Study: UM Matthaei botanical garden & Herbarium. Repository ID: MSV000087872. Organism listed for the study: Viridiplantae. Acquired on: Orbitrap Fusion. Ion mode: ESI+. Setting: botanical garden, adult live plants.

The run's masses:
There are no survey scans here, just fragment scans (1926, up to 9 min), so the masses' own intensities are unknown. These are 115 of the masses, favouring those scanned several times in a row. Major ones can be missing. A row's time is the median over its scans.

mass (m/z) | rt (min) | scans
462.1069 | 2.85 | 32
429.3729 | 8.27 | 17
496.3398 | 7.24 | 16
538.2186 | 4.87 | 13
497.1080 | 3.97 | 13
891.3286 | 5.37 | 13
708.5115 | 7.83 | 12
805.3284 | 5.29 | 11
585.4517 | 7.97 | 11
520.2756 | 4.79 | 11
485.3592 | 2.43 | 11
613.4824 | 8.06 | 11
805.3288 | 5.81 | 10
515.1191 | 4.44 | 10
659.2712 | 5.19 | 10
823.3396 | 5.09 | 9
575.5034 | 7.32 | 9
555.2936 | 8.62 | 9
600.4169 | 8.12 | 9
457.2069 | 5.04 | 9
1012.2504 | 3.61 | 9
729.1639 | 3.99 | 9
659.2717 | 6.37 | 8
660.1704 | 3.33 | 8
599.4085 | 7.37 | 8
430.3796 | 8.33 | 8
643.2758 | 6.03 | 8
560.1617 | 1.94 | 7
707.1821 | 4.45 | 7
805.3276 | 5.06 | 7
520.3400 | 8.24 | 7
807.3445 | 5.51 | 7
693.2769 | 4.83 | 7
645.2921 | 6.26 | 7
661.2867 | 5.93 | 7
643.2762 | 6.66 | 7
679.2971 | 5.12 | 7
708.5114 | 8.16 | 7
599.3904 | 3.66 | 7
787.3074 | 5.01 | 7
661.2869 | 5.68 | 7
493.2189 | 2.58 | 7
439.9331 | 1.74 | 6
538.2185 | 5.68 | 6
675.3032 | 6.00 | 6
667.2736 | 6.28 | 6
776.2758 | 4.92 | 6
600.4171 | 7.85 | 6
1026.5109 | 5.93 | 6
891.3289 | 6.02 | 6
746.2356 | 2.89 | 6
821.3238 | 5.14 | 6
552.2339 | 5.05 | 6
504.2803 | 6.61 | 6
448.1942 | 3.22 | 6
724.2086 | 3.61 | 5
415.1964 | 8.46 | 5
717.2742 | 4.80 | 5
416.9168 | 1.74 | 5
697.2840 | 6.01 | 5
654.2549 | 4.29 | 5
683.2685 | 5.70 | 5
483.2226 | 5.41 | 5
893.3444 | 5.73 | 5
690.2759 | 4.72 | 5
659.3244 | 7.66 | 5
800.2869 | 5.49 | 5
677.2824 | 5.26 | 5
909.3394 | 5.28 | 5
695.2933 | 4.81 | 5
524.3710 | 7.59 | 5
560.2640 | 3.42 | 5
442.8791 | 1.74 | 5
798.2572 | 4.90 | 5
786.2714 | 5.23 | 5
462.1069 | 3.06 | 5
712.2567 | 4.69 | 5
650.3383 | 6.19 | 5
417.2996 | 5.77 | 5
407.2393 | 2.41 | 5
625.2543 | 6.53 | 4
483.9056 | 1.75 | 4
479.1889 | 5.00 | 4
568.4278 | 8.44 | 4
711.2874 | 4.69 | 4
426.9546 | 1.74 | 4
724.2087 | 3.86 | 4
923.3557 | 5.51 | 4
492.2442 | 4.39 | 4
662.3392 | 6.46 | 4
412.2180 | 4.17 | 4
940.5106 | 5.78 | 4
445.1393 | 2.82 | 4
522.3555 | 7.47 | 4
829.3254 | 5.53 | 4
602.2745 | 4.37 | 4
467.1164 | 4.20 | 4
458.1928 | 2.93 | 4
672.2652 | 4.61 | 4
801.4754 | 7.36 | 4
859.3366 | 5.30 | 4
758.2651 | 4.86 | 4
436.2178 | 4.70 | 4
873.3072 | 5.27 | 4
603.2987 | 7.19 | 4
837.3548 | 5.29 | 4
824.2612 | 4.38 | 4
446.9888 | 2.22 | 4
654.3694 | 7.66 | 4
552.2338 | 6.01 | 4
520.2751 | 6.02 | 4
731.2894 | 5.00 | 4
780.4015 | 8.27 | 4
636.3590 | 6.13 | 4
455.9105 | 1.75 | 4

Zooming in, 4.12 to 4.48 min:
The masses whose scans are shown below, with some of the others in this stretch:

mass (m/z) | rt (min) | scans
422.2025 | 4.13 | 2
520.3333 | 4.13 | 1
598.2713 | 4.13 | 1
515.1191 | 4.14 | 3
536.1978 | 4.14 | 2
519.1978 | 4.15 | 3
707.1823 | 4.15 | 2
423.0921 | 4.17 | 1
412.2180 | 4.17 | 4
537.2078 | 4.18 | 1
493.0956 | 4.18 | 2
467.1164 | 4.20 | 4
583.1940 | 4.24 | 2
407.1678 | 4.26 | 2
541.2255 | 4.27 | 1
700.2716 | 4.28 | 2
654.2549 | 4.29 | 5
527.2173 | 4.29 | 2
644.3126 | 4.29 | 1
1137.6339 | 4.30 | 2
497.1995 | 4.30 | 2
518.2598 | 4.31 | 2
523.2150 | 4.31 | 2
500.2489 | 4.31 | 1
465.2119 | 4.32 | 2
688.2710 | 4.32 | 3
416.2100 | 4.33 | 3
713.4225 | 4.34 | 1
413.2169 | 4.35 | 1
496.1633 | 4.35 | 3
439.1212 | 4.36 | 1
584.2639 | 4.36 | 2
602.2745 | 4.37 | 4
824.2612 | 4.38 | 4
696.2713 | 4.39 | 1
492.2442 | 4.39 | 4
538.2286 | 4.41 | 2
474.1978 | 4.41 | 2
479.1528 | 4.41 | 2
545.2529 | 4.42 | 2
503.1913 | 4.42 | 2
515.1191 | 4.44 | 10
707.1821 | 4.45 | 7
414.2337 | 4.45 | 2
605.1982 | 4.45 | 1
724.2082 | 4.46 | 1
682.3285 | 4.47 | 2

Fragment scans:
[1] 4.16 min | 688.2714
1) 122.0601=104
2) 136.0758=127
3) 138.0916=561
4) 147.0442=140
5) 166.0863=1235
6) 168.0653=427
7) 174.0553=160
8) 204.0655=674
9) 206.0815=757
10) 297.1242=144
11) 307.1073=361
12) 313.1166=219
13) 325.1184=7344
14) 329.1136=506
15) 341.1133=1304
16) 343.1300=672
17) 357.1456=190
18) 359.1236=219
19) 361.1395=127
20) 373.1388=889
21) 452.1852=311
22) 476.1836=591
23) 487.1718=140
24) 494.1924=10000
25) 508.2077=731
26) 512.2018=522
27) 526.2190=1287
C33H42N3O13+; most likely C33H41N3O13 as [M+H]+. No structure assigned.
Annotated peaks:
  m/z 138.0916 C8H12NO+
  m/z 166.0863 C9H12NO2+
  m/z 168.0653 C8H10NO3+
  m/z 204.0655 C11H10NO3+
  m/z 206.0815 C11H12NO3+
  m/z 325.1184 C18H17N2O4+
  m/z 329.1136 C17H17N2O5+
  m/z 341.1133 C18H17N2O5+
  m/z 343.1300 C18H19N2O5+
  m/z 494.1924 C26H28N3O7+
  m/z 508.2077 C27H30N3O7+
  m/z 526.2190 C27H32N3O8+

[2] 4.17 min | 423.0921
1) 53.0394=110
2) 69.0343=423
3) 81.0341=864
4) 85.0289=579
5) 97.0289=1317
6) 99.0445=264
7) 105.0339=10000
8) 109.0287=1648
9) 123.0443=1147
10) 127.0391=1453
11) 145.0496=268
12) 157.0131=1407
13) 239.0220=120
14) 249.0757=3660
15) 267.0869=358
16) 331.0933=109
C19H19O11+; most likely C19H18O11 as [M+H]+. No structure assigned. Class: Organooxygen compounds.
Annotated peaks:
  m/z 69.0343 C4H5O+
  m/z 81.0341 C5H5O+
  m/z 85.0289 C4H5O2+
  m/z 97.0289 C5H5O2+
  m/z 105.0339 C7H5O+
  m/z 109.0287 C6H5O2+
  m/z 123.0443 C7H7O2+
  m/z 127.0391 C6H7O3+
  m/z 157.0131 C6H5O5+
  m/z 249.0757 C13H13O5+
Structure candidates for C19H18O11 [M+H]+, most likely first:
  O=C(OCC1OC(Oc2c(C(=O)O)occc2=O)C(O)C(O)C1O)c1ccccc1 (in silico) 20%
  other 80%

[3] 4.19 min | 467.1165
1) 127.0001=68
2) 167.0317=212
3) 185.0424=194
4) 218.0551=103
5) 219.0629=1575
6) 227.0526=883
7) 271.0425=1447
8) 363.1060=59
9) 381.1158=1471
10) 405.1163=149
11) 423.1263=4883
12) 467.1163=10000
C19H24NaO12+; most likely C19H24O12 as [M+Na]+. No structure assigned. Class: Organooxygen compounds.
Annotated peaks:
  m/z 167.0317 C6H8NaO4+
  m/z 219.0629 C10H12NaO4+
  m/z 227.0526 C8H12NaO6+
  m/z 271.0425 C9H12NaO8+
  m/z 381.1158 C16H22NaO9+
  m/z 423.1263 C18H24NaO10+
  m/z 467.1163 C19H24NaO12+ precursor

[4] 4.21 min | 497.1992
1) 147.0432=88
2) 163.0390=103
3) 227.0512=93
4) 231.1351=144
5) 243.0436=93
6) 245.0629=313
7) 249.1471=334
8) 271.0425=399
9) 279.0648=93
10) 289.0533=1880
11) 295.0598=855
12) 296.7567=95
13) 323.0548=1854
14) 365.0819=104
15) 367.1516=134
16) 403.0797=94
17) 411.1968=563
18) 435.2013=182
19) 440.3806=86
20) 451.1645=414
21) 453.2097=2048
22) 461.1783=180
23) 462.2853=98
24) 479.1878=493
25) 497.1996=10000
C22H34NaO11+; most likely C22H34O11 as [M+Na]+. No structure assigned. This scan alone may not settle the call.
Annotated peaks:
  m/z 163.0390 C9H7O3+
  m/z 231.1351 C13H20NaO2+
  m/z 245.0629 C8H14NaO7+
  m/z 249.1471 C13H22NaO3+
  m/z 271.0425 C9H12NaO8+
  m/z 289.0533 C9H14NaO9+
  m/z 453.2097 C21H34NaO9+
  m/z 497.1996 C22H34NaO11+ precursor

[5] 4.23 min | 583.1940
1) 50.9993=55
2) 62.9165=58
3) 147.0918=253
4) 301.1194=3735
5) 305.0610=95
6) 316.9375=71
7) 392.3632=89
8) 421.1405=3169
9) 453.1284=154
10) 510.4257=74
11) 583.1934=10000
Neutral losses: C6H10O5 to 421.1405. Fragments with one fitting formula: 147.0918 C9H11N2+.

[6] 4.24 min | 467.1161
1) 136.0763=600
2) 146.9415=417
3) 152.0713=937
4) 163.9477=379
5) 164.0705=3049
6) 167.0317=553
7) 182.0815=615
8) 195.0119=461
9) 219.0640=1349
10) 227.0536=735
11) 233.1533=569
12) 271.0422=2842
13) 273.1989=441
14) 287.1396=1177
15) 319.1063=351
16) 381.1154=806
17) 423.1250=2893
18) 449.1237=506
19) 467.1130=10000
Neutral losses: C3H2O3 to 381.1154. Fragments with one fitting formula: 152.0713 C8H10NO2+, 136.0763 C8H10NO+. Possible markers: 136.0763 (tyrosine immonium).

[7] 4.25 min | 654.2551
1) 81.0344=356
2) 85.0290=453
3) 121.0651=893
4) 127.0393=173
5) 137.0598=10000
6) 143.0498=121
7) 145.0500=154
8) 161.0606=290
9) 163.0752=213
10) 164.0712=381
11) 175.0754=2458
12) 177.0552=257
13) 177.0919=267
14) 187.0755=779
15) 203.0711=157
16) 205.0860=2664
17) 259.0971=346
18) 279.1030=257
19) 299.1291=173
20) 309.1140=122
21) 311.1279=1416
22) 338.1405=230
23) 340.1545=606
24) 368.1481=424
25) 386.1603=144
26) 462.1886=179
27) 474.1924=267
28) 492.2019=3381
Best ion formula, uncertain: C34H40NO12+.
Annotated peaks:
  m/z 85.0290 C4H5O2+
  m/z 121.0651 C8H9O+
  m/z 137.0598 C8H9O2+
  m/z 175.0754 C11H11O2+
  m/z 187.0755 C12H11O2+
  m/z 205.0860 C12H13O3+
  m/z 311.1279 C19H19O4+
  m/z 340.1545 C20H22NO4+
  m/z 492.2019 C28H30NO7+

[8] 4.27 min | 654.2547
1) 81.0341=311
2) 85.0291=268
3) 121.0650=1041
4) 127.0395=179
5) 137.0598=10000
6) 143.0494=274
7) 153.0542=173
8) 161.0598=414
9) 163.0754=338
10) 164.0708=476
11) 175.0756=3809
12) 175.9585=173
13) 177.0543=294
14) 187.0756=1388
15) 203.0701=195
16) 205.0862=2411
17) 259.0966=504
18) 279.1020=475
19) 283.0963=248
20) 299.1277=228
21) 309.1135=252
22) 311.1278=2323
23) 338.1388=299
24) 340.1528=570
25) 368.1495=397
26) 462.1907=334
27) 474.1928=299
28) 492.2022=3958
Best ion formula, uncertain: C34H40NO12+.
Annotated peaks:
  m/z 121.0650 C8H9O+
  m/z 137.0598 C8H9O2+
  m/z 161.0598 C10H9O2+
  m/z 164.0708 C9H10NO2+
  m/z 175.0756 C11H11O2+
  m/z 187.0756 C12H11O2+
  m/z 205.0862 C12H13O3+
  m/z 259.0966 C15H15O4+
  m/z 279.1020 C18H15O3+
  m/z 311.1278 C19H19O4+
  m/z 492.2022 C28H30NO7+

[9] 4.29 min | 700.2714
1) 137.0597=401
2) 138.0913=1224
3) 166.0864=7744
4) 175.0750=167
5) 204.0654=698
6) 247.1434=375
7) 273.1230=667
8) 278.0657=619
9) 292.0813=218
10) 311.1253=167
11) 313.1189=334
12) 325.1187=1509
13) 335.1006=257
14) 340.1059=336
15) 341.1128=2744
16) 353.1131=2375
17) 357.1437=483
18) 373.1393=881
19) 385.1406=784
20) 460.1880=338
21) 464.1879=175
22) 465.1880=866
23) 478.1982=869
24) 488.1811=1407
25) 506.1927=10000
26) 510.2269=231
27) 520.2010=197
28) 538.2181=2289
Best ion formula, uncertain: C34H42N3O13+.
Annotated peaks:
  m/z 137.0597 C8H9O2+
  m/z 138.0913 C8H12NO+
  m/z 166.0864 C9H12NO2+
  m/z 204.0654 C11H10NO3+
  m/z 273.1230 C15H17N2O3+
  m/z 278.0657 C13H12NO6+
  m/z 325.1187 C18H17N2O4+
  m/z 341.1128 C18H17N2O5+
  m/z 353.1131 C19H17N2O5+
  m/z 373.1393 C19H21N2O6+
  m/z 385.1406 C20H21N2O6+
  m/z 465.1880 C22H29N2O9+
  m/z 478.1982 C26H28N3O6+
  m/z 488.1811 C27H26N3O6+
  m/z 506.1927 C27H28N3O7+
  m/z 538.2181 C28H32N3O8+

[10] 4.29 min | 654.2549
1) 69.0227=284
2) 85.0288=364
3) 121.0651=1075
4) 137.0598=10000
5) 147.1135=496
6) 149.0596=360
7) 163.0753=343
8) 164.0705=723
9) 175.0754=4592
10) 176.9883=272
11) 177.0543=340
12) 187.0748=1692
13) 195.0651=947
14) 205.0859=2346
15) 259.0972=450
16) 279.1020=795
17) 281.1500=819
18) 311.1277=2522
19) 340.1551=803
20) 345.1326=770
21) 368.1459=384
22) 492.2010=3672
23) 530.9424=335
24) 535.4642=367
Best ion formula, uncertain: C34H40NO12+.
Annotated peaks:
  m/z 121.0651 C8H9O+
  m/z 137.0598 C8H9O2+
  m/z 164.0705 C9H10NO2+
  m/z 175.0754 C11H11O2+
  m/z 187.0748 C12H11O2+
  m/z 195.0651 C10H11O4+
  m/z 205.0859 C12H13O3+
  m/z 259.0972 C15H15O4+
  m/z 279.1020 C18H15O3+
  m/z 311.1277 C19H19O4+
  m/z 340.1551 C20H22NO4+
  m/z 492.2010 C28H30NO7+

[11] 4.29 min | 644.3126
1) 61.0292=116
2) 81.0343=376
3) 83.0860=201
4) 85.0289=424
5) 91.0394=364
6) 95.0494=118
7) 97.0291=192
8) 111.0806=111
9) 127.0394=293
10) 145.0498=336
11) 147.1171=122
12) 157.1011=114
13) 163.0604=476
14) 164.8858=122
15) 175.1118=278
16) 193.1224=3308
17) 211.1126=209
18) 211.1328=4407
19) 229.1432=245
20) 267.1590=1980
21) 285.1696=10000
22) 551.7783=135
C27H50NO16+; most likely C27H46O16 as [M+NH4]+. No structure assigned.
Annotated peaks:
  m/z 85.0289 C4H5O2+
  m/z 163.0604 C6H11O5+
  m/z 193.1224 C12H17O2+
  m/z 211.1328 C12H19O3+
  m/z 267.1590 C15H23O4+
  m/z 285.1696 C15H25O5+

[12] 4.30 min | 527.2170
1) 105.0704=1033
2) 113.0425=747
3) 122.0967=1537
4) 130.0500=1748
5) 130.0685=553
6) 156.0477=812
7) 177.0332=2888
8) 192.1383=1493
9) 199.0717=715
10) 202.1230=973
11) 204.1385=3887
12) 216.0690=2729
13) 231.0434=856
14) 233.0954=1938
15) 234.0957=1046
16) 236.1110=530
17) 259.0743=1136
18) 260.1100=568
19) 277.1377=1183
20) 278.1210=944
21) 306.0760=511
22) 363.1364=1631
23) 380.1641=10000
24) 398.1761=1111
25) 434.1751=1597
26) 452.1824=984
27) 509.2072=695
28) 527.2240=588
Neutral losses: C5H7NO3 to 398.1761. Fragments with one fitting formula: 130.0500 C5H8NO3+, 122.0967 C8H12N+, 105.0704 C8H9+. Formula candidates: C23H35N4O8S+ 0.27.

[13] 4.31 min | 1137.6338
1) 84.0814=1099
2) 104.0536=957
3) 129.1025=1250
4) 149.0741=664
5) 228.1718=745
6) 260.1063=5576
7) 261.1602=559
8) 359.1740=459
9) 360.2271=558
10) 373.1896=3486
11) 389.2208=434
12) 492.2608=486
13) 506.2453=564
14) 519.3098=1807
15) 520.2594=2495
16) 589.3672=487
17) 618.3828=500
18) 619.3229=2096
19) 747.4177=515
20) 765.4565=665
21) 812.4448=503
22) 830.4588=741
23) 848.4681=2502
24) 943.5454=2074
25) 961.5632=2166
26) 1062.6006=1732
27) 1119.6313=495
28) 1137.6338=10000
Tentatively CCC(C)C(NC(=O)C(CCC(N)=O)NC(=O)C(N)CCSC)C(=O)NC(Cc1ccccc1)C(=O)NC(C(=O)NC(CCCCN)C(=O)NC(C(=O)NC(CC(C)C)C(=O)NC(C(=O)NCC(=O)O)C(C)O)C(C)O)C(C)C or a related isomer (C52H88N12O14S, [M+H]+).
Annotated peaks:
  m/z 84.0814 C5H10N+
  m/z 104.0536 C4H10NS+
  m/z 129.1025 C6H13N2O+
  m/z 149.0741 C5H13N2OS+
  m/z 228.1718 C11H22N3O2+
  m/z 1062.6006 C50H84N11O12S+
  m/z 1137.6338 C52H89N12O14S+ precursor

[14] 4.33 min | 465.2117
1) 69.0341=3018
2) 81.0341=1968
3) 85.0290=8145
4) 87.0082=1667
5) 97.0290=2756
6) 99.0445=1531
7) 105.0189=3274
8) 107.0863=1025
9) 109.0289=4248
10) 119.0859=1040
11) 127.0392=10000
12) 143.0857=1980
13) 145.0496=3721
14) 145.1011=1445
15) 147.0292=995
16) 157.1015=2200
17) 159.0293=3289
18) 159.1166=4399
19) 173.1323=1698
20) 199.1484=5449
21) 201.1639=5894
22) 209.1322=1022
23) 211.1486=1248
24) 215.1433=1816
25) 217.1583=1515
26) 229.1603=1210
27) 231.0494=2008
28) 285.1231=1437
Composition C24H33O9+; not identified further. Class: Prenol lipids.
Annotated peaks:
  m/z 69.0341 C4H5O+
  m/z 81.0341 C5H5O+
  m/z 85.0290 C4H5O2+
  m/z 87.0082 C3H3O3+
  m/z 97.0290 C5H5O2+
  m/z 99.0445 C5H7O2+
  m/z 105.0189 C3H5O4+
  m/z 107.0863 C8H11+
  m/z 109.0289 C6H5O2+
  m/z 119.0859 C9H11+
  m/z 127.0392 C6H7O3+
  m/z 143.0857 C11H11+
  m/z 145.0496 C6H9O4+
  m/z 145.1011 C11H13+
  m/z 147.0292 C5H7O5+
  m/z 157.1015 C12H13+
  m/z 159.0293 C6H7O5+
  m/z 159.1166 C12H15+
  m/z 173.1323 C13H17+
  m/z 199.1484 C15H19+
  m/z 201.1639 C15H21+
  m/z 209.1322 C16H17+
  m/z 211.1486 C16H19+
  m/z 215.1433 C15H19O+
  m/z 217.1583 C15H21O+
  m/z 231.0494 C9H11O7+

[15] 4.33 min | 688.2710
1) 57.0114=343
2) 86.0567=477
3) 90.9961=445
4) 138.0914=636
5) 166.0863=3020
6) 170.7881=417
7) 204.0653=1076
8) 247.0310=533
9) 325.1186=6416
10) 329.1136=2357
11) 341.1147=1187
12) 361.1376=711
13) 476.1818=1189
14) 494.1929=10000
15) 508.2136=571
Best ion formula, uncertain: C33H42N3O13+.
Annotated peaks:
  m/z 138.0914 C8H12NO+
  m/z 166.0863 C9H12NO2+
  m/z 204.0653 C11H10NO3+
  m/z 325.1186 C18H17N2O4+
  m/z 329.1136 C17H17N2O5+
  m/z 341.1147 C18H17N2O5+
  m/z 476.1818 C26H26N3O6+
  m/z 494.1929 C26H28N3O7+

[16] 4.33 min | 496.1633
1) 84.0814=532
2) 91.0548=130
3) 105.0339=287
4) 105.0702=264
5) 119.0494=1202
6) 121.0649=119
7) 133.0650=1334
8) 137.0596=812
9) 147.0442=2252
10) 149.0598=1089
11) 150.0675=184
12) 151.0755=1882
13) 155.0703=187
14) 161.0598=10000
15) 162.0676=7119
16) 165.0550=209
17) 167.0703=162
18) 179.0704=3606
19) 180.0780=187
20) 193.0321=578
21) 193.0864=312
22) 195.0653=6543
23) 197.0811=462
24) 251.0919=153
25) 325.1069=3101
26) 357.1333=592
Formula candidates: C23H30NO9S+ 0.79. Under C23H30NO9S+: assigned ions: 357.1333 C20H21O6+, 325.1069 C19H17O5+, 197.0811 C10H13O4+, 195.0653 C10H11O4+, 193.0321 C10H9O2S+, 179.0704 C10H11O3+, 161.0598 C10H9O2+, 151.0755 C9H11O2+, 149.0598 C9H9O2+, 147.0442 C9H7O2+, 137.0596 C8H9O2+, 133.0650 C9H9O+, 119.0494 C8H7O+, 84.0814 C5H10N+.

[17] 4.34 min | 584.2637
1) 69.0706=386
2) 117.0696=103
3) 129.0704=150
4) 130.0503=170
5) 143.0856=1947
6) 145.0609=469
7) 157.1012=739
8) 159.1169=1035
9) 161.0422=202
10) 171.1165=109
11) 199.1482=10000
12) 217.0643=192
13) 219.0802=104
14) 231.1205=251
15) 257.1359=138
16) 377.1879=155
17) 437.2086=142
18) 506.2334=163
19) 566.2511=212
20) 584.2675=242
Best ion formula, uncertain: C27H42N3O9S+.
Annotated peaks:
  m/z 143.0856 C11H11+
  m/z 145.0609 C5H9N2O3+
  m/z 157.1012 C12H13+
  m/z 159.1169 C12H15+
  m/z 199.1482 C15H19+
  m/z 584.2675 C27H42N3O9S+ precursor

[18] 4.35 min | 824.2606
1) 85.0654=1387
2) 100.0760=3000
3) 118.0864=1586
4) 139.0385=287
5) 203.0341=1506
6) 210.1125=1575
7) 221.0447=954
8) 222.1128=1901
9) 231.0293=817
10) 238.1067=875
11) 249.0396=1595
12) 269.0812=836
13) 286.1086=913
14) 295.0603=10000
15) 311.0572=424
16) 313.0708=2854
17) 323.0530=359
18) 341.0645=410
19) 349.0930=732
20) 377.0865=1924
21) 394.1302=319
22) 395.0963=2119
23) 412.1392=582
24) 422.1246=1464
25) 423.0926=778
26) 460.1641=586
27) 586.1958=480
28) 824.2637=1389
Best ion formula, uncertain: C37H46NO20+.
Annotated peaks:
  m/z 85.0654 C5H9O+
  m/z 100.0760 C5H10NO+
  m/z 118.0864 C5H12NO2+
  m/z 203.0341 C11H7O4+
  m/z 210.1125 C11H16NO3+
  m/z 221.0447 C11H9O5+
  m/z 222.1128 C12H16NO3+
  m/z 231.0293 C12H7O5+
  m/z 249.0396 C12H9O6+
  m/z 269.0812 C16H13O4+
  m/z 286.1086 C16H16NO4+
  m/z 295.0603 C17H11O5+
  m/z 313.0708 C17H13O6+
  m/z 349.0930 C17H17O8+
  m/z 377.0865 C18H17O9+
  m/z 412.1392 C22H22NO7+
  m/z 422.1246 C23H20NO7+
  m/z 423.0926 C19H19O11+
  m/z 824.2637 C37H46NO20+ precursor

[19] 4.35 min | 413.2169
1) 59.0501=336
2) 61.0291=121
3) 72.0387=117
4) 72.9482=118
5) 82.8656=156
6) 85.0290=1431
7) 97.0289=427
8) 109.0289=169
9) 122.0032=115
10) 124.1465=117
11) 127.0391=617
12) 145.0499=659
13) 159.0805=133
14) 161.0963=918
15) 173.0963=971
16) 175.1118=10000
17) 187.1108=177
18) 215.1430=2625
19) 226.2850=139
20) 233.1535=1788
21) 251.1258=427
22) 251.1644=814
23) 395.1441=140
C21H33O8+; most likely C21H32O8 as [M+H]+. No structure assigned. Class: Prenol lipids.
Annotated peaks:
  m/z 85.0290 C4H5O2+
  m/z 97.0289 C5H5O2+
  m/z 127.0391 C6H7O3+
  m/z 145.0499 C6H9O4+
  m/z 161.0963 C11H13O+
  m/z 173.0963 C12H13O+
  m/z 175.1118 C12H15O+
  m/z 215.1430 C15H19O+
  m/z 233.1535 C15H21O2+
  m/z 251.1644 C15H23O3+

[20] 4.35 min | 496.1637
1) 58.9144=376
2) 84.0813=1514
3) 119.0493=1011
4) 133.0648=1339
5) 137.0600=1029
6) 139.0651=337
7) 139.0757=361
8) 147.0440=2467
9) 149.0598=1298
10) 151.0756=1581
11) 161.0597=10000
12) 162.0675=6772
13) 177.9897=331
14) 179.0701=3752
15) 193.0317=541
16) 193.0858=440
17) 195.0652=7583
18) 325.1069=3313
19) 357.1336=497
Formula candidates: C23H30NO9S+ 0.82. Under C23H30NO9S+: fragment formulas: 357.1336 C20H21O6+, 325.1069 C19H17O5+, 195.0652 C10H11O4+, 193.0858 C11H13O3+, 193.0317 C10H9O2S+, 179.0701 C10H11O3+, 161.0597 C10H9O2+, 151.0756 C9H11O2+, 149.0598 C9H9O2+, 147.0440 C9H7O2+, 137.0600 C8H9O2+, 133.0648 C9H9O+, 119.0493 C8H7O+, 84.0813 C5H10N+.

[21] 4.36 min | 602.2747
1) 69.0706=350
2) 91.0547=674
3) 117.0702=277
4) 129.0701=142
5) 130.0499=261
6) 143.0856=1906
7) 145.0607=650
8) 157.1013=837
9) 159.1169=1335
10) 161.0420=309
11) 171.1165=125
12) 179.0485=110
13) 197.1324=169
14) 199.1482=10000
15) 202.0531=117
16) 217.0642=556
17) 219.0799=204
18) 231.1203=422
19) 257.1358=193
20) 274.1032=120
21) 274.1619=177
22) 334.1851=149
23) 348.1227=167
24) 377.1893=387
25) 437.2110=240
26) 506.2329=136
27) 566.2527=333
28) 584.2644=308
Fragments with one fitting formula: 159.1169 C12H15+, 157.1013 C12H13+, 145.0607 C5H9N2O3+, 143.0856 C11H11+, 91.0547 C7H7+.

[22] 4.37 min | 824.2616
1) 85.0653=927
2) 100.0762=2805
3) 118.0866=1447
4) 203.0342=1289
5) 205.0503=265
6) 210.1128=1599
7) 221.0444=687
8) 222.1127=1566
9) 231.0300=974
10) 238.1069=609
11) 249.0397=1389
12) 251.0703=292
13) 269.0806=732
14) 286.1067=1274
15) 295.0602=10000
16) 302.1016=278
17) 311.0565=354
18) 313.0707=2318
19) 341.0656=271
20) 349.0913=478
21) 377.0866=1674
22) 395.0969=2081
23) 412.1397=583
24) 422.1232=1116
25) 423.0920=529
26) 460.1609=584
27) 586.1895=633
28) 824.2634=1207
Best ion formula, uncertain: C37H46NO20+.
Annotated peaks:
  m/z 85.0653 C5H9O+
  m/z 100.0762 C5H10NO+
  m/z 118.0866 C5H12NO2+
  m/z 203.0342 C11H7O4+
  m/z 210.1128 C11H16NO3+
  m/z 221.0444 C11H9O5+
  m/z 222.1127 C12H16NO3+
  m/z 231.0300 C12H7O5+
  m/z 238.1069 C12H16NO4+
  m/z 249.0397 C12H9O6+
  m/z 269.0806 C16H13O4+
  m/z 295.0602 C17H11O5+
  m/z 313.0707 C17H13O6+
  m/z 349.0913 C17H17O8+
  m/z 377.0866 C18H17O9+
  m/z 395.0969 C18H19O10+
  m/z 412.1397 C22H22NO7+
  m/z 422.1232 C23H20NO7+
  m/z 423.0920 C19H19O11+
  m/z 460.1609 C23H26NO9+
  m/z 824.2634 C37H46NO20+ precursor

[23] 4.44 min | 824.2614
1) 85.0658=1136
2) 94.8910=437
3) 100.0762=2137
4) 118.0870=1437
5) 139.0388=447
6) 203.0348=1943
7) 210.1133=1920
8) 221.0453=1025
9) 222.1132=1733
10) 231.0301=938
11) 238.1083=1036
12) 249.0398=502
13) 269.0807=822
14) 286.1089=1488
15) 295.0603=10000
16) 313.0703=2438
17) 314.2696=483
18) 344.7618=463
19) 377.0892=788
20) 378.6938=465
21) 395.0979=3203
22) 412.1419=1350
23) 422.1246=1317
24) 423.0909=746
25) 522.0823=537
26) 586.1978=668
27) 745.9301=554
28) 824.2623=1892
Best ion formula, uncertain: C37H46NO20+.
Annotated peaks:
  m/z 85.0658 C5H9O+
  m/z 100.0762 C5H10NO+
  m/z 118.0870 C5H12NO2+
  m/z 139.0388 C7H7O3+
  m/z 203.0348 C11H7O4+
  m/z 210.1133 C11H16NO3+
  m/z 221.0453 C11H9O5+
  m/z 222.1132 C12H16NO3+
  m/z 231.0301 C12H7O5+
  m/z 238.1083 C12H16NO4+
  m/z 249.0398 C12H9O6+
  m/z 269.0807 C16H13O4+
  m/z 295.0603 C17H11O5+
  m/z 313.0703 C17H13O6+
  m/z 314.2696 C18H36NO3+
  m/z 395.0979 C18H19O10+
  m/z 422.1246 C23H20NO7+
  m/z 586.1978 C22H36NO17+
  m/z 824.2623 C37H46NO20+ precursor

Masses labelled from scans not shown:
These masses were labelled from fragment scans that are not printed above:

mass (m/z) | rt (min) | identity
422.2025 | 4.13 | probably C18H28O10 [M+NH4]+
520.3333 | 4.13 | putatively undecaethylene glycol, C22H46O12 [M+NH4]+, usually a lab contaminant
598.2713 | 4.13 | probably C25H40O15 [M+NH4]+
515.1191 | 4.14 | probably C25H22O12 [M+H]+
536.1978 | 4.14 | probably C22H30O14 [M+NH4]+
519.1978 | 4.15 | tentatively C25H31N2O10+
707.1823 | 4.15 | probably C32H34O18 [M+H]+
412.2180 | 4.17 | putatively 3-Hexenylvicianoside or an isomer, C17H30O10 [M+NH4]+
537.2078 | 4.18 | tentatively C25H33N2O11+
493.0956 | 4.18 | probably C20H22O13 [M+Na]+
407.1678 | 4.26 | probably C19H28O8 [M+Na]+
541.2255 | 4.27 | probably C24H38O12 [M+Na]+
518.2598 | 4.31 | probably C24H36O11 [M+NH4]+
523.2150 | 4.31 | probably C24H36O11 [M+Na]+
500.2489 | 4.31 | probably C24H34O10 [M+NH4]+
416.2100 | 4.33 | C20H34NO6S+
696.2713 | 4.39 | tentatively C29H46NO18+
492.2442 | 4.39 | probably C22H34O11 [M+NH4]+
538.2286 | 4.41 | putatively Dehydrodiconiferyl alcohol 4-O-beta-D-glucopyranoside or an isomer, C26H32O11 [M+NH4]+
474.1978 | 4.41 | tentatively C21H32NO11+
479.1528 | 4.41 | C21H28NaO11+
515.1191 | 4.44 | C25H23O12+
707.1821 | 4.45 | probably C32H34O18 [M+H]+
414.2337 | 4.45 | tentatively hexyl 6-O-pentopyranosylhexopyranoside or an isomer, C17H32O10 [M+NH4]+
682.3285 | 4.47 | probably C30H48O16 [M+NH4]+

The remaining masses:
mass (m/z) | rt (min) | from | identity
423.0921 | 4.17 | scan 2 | probably C19H18O11 [M+H]+
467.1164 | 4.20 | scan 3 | probably C19H24O12 [M+Na]+
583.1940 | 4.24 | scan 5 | unassigned
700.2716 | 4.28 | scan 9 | tentatively C34H42N3O13+
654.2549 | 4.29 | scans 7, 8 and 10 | tentatively C34H40NO12+
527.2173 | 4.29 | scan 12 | unassigned
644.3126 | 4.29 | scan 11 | probably C27H46O16 [M+NH4]+
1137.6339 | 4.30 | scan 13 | tentatively CCC(C)C(NC(=O)C(CCC(N)=O)NC(=O)C(N)CCSC)C(=O)NC(Cc1ccccc1)C(=O)NC(C(=O)NC(CCCCN)C(=O)NC(C(=O)NC(CC(C)C)C(=O)NC(C(=O)NCC(=O)O)C(C)O)C(C)O)C(C)C or an isomer, C52H88N12O14S [M+H]+
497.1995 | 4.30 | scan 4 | probably C22H34O11 [M+Na]+
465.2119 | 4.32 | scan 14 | C24H33O9+
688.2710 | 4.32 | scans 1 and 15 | probably C33H41N3O13 [M+H]+
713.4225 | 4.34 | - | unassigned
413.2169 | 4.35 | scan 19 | probably C21H32O8 [M+H]+
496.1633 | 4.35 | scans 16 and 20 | unassigned
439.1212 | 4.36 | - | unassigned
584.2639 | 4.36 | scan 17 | tentatively C27H42N3O9S+
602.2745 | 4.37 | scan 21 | unassigned
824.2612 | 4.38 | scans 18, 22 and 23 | tentatively C37H46NO20+
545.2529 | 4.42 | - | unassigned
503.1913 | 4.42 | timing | probably [M+H-H2O]+ of the molecule that gives 538.2286 (C26H32O11)
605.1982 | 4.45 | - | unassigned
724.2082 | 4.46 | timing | probably [M+NH4]+ of the molecule that gives 707.1821 (C32H34O18)

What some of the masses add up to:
- At 4.41 min, 2 masses probably come from one molecule, putatively Dehydrodiconiferyl alcohol 4-O-beta-D-glucopyranoside or an isomer (C26H32O11): 538.2286 [M+NH4]+ and 503.1913 [M+H-H2O]+.
- At 4.45 min, 2 masses probably come from one molecule, C32H34O18: 707.1821 [M+H]+ and 724.2082 [M+NH4]+.